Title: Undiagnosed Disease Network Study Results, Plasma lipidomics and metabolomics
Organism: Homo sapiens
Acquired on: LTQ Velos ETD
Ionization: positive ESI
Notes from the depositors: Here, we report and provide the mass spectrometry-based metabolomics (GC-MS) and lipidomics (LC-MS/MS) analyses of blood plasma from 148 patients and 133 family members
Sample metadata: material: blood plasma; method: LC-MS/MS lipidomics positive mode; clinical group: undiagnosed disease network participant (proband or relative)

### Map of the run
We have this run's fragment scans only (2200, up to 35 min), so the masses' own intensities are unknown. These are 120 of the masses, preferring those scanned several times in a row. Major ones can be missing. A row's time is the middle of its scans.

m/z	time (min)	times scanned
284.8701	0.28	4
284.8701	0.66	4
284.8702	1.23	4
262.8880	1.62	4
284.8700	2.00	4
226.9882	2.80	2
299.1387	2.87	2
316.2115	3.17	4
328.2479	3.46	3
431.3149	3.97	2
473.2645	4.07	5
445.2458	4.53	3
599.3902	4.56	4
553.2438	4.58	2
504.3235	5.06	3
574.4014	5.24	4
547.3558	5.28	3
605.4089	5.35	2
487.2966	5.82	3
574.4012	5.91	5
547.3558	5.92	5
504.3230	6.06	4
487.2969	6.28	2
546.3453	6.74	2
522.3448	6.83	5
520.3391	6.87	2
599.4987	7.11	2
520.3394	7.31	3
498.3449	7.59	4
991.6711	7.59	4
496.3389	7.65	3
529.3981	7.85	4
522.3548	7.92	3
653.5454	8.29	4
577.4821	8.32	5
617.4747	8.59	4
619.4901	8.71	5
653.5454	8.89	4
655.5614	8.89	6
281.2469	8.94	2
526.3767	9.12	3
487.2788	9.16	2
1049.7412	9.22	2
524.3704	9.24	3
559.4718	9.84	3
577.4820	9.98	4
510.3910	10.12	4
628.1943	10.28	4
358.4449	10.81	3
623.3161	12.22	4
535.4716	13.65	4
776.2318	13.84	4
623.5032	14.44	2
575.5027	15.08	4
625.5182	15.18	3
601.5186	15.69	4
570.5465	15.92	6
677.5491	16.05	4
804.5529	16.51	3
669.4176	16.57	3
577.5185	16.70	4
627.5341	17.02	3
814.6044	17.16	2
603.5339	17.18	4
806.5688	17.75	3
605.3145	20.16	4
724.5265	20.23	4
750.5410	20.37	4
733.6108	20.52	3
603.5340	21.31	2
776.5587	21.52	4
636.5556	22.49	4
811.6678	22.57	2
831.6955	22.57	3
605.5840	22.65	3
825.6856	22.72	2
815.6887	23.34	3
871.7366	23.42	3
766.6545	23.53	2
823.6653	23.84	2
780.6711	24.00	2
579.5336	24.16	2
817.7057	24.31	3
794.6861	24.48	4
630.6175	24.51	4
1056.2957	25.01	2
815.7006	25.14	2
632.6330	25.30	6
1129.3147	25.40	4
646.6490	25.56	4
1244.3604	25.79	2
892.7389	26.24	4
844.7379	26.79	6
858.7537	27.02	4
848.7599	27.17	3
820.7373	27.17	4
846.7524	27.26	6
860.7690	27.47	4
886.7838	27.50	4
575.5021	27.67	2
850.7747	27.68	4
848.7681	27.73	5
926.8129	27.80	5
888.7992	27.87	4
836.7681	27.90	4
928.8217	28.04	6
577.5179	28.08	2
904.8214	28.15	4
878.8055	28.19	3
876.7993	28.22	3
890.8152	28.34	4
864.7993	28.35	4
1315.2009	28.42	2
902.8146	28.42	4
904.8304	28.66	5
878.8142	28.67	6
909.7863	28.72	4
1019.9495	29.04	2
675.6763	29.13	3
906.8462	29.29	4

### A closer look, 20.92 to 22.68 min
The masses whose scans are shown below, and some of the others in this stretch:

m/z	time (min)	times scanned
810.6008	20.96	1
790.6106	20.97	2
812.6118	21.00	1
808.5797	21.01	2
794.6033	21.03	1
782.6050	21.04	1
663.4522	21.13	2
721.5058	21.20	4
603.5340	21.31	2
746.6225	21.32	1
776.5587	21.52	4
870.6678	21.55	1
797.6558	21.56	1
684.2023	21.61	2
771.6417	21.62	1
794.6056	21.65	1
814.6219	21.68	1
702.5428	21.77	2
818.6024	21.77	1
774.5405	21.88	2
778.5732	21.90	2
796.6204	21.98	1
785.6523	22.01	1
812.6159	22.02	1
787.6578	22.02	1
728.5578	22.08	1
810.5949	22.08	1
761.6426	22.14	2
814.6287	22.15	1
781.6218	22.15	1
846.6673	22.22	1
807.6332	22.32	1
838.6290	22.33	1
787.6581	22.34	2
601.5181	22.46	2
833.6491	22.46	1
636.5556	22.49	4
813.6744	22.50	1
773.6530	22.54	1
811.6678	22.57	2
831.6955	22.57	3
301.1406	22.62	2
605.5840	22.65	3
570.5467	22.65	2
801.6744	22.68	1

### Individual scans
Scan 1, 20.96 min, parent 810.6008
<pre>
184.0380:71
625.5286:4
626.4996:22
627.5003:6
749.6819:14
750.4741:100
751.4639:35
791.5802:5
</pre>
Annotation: Tentative composition C46H85NO8P+. A better scan would help confirm this. Much of the strong signal is not assigned to this ion.

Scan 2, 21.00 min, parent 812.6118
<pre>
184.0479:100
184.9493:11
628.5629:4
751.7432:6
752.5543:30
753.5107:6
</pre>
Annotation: Tentative composition C46H87NO8P+. A better scan would help confirm this.

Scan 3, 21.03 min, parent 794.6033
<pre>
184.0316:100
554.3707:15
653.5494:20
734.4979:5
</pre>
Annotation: A weak lead: PC 38:3, C46H86NO8P, [M+H-H2O]+. A better scan would help confirm this. (p = 0.58)

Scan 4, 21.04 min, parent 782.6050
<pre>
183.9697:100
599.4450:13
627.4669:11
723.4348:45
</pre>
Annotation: Tentative composition C45H85NO7P+. Much of the strong signal is not assigned to this ion.

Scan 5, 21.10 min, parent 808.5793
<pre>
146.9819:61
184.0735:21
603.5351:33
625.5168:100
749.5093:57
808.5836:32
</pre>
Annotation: Tentative composition C44H84NNaO8P+. (p = 0.64). Class: Glycerophospholipids.
Assigned peaks: 808.5836 C44H84NNaO8P+ (precursor); 749.5093 C41H75NaO8P+; 146.9819 C2H5NaO4P+

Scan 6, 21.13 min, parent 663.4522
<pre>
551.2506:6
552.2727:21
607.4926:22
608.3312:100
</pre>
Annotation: The ion is C42H64O4P+. A better scan would help confirm this. Much of the strong signal is not assigned to this ion.

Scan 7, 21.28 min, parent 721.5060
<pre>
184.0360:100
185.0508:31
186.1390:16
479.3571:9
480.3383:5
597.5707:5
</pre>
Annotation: Tentative composition C38H73O12+. A better scan would help confirm this. (p = 0.63).
Assigned peaks: 479.3571 C25H51O8+; 184.0360 C8H8O5+•

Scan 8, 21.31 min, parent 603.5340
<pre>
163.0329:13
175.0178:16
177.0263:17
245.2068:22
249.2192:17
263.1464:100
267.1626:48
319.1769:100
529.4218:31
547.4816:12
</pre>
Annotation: Tentative composition C39H71O4+. Much of the strong signal is not assigned to this ion.

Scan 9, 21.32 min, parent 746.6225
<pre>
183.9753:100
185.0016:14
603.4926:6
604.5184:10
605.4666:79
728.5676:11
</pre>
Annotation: Tentative composition C42H86N2O6P+. What was isolated is the M+1 isotope of that ion.

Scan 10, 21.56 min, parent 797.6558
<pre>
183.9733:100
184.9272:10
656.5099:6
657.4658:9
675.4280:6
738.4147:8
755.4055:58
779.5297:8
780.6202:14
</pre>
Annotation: Tentative composition C46H90N2O6P+. A better scan would help confirm this.

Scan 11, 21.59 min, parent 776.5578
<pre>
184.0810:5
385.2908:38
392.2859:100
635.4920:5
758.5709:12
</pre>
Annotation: Tentative composition C45H79NO7P+.

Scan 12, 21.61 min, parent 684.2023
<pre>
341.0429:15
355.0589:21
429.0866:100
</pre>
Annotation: Reads as siloxane background ion. A better scan would help confirm this. (p = 0.93)

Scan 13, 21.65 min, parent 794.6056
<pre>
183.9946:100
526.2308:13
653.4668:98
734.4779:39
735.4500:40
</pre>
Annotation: Tentative composition C46H85NO7P+. A better scan would help confirm this. Much of the strong signal is not assigned to this ion.

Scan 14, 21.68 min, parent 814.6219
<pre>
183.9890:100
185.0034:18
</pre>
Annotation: Tentative composition C46H87NO8P+. What was isolated is the M+2 isotope of that ion.

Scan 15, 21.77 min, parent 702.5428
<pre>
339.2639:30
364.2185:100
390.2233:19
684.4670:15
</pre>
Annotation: The ion is C39H77NO7P+. (p = 0.94) Class: Glycerophospholipids. A better scan would help confirm this.

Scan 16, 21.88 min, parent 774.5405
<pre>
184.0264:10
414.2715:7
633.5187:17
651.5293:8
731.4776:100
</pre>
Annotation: Tentative composition C43H78NNaO7P+. A better scan would help confirm this. Much of the strong signal is not assigned to this ion.

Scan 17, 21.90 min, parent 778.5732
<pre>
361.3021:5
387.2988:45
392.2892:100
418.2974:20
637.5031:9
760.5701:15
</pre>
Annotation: The ion is C45H81NO7P+.

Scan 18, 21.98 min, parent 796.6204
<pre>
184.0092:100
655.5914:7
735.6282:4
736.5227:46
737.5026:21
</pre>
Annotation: Tentative composition C46H87NO7P+. A better scan would help confirm this. Much of the strong signal is not assigned to this ion.

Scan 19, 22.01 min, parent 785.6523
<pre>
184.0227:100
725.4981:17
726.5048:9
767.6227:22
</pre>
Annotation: Tentative composition C45H90N2O6P+.

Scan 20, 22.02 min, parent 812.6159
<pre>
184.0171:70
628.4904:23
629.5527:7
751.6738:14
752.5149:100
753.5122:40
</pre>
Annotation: The ion is C46H87NO8P+. A better scan would help confirm this. Much of the strong signal is not assigned to this ion.

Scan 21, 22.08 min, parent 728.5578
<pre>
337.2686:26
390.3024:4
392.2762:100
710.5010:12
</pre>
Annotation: Tentative composition C41H79NO7P+.

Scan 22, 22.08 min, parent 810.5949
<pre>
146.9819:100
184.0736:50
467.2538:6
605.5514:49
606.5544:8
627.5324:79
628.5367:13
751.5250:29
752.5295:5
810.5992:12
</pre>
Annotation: Tentative composition C44H86NNaO8P+. A better scan would help confirm this. (p = 0.85).
Assigned peaks: 810.5992 C44H86NNaO8P+ (precursor); 751.5250 C41H77NaO8P+; 605.5514 C39H73O4+; 467.2538 C23H41NaO6P+; 146.9819 C2H5NaO4P+

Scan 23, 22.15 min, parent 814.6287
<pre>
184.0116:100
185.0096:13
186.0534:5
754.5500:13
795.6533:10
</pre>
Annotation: Tentative composition C46H89NO8P+. A better scan would help confirm this.

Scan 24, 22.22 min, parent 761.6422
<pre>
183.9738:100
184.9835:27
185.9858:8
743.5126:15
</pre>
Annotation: Tentative composition C43H88N2O6P+. What was isolated is the M+2 isotope of that ion.

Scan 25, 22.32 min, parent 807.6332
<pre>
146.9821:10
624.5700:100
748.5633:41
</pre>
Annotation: A weak lead: SM 40:2;O2, C45H89N2O6P, [M+Na]+. (p = 0.51).
Assigned peaks: 748.5633 C42H80NNaO6P+; 146.9821 C2H5NaO4P+

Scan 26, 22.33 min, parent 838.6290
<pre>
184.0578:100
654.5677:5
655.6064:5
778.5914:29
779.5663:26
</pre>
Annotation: Tentative composition C48H89NO8P+. A better scan would help confirm this.

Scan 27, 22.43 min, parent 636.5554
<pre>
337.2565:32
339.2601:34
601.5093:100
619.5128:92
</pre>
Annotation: The ion is C39H74NO5+. A better scan would help confirm this.

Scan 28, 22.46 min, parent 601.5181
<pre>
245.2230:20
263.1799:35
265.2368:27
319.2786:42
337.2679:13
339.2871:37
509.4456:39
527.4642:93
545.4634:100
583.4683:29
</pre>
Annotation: Tentative composition C39H69O4+. Much of the strong signal is not assigned to this ion.

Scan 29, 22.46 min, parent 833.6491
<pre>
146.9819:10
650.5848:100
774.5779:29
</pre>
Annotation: Probably SM 42:3;O2, C47H91N2O6P, as [M+Na]+. (p = 0.82).
Assigned peaks: 774.5779 C44H82NNaO6P+; 146.9819 C2H5NaO4P+

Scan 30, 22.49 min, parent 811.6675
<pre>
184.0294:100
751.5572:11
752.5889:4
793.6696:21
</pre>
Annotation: Probably SM 42:3;O2, C47H91N2O6P, as [M+H]+. A better scan would help confirm this. (p = 0.86).
Assigned peaks: 184.0294 C8H9O3P+•

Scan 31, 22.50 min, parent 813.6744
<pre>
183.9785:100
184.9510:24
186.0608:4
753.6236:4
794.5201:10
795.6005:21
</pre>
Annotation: A weak lead: SM 42:3;O2, C47H91N2O6P, [M+H]+. What was isolated is the M+2 isotope of that ion. (p = 0.61)

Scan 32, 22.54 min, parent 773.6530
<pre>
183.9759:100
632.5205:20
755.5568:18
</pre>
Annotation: Tentative composition C44H90N2O6P+. A better scan would help confirm this.

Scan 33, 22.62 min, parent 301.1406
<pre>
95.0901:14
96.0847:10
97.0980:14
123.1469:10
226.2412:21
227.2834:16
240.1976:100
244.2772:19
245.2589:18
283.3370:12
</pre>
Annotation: Tentative composition C16H22NaO4+. A better scan would help confirm this. Much of the strong signal is not assigned to this ion.

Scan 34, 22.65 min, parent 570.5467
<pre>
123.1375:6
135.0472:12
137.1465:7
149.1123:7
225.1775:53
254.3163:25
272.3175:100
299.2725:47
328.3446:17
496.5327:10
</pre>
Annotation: Tentative composition C35H72NO4+. A better scan would help confirm this. Much of the strong signal is not assigned to this ion.

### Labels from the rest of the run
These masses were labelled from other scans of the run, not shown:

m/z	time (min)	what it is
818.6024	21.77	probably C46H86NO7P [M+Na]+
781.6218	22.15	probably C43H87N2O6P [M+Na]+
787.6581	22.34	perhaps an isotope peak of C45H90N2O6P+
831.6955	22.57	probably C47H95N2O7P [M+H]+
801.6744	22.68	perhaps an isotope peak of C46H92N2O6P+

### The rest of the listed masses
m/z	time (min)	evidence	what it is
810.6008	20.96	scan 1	tentatively C46H85NO8P+ (the spectrum may be mixed)
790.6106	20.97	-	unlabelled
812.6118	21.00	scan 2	tentatively C46H87NO8P+
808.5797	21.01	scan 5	tentatively C44H84NNaO8P+
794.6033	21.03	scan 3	tentatively PC 38:3, C46H86NO8P [M+H-H2O]+
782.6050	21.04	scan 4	tentatively C45H85NO7P+ (the spectrum may be mixed)
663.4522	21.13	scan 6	probably C42H64O4P+ (the spectrum may be mixed)
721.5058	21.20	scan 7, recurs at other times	tentatively C38H73O12+ (perhaps background, or a peak's tail)
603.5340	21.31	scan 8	tentatively C39H71O4+ (the spectrum may be mixed)
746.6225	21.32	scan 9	perhaps an isotope peak of C42H86N2O6P+
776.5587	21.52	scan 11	tentatively C45H79NO7P+
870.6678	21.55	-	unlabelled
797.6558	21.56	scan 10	tentatively C46H90N2O6P+
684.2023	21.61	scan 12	probably a siloxane background ion
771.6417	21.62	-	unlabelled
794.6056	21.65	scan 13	tentatively C46H85NO7P+ (the spectrum may be mixed)
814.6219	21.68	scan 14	perhaps an isotope peak of C46H87NO8P+
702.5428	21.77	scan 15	probably C39H77NO7P+
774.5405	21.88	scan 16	tentatively C43H78NNaO7P+ (the spectrum may be mixed)
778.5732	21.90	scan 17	probably C45H81NO7P+
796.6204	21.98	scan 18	tentatively C46H87NO7P+ (the spectrum may be mixed)
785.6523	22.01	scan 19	tentatively C45H90N2O6P+
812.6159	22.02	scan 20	probably C46H87NO8P+ (the spectrum may be mixed)
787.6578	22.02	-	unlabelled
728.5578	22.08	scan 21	tentatively C41H79NO7P+
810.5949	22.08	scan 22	tentatively C44H86NNaO8P+
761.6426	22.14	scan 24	perhaps an isotope peak of C43H88N2O6P+
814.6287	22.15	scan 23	tentatively C46H89NO8P+
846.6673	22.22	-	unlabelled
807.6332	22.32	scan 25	tentatively SM 40:2;O2, C45H89N2O6P [M+Na]+
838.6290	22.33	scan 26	tentatively C48H89NO8P+
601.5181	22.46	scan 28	tentatively C39H69O4+ (the spectrum may be mixed)
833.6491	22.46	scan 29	likely SM 42:3;O2, C47H91N2O6P [M+Na]+
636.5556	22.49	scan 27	probably C39H74NO5+
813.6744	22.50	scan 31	perhaps an isotope peak of C47H92N2O6P+
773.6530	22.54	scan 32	tentatively C44H90N2O6P+
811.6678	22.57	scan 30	likely SM 42:3;O2, C47H91N2O6P [M+H]+
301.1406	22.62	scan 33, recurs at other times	tentatively C16H22NaO4+ (the spectrum may be mixed) (perhaps background, or a peak's tail)
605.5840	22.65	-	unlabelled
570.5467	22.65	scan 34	tentatively C35H72NO4+ (the spectrum may be mixed)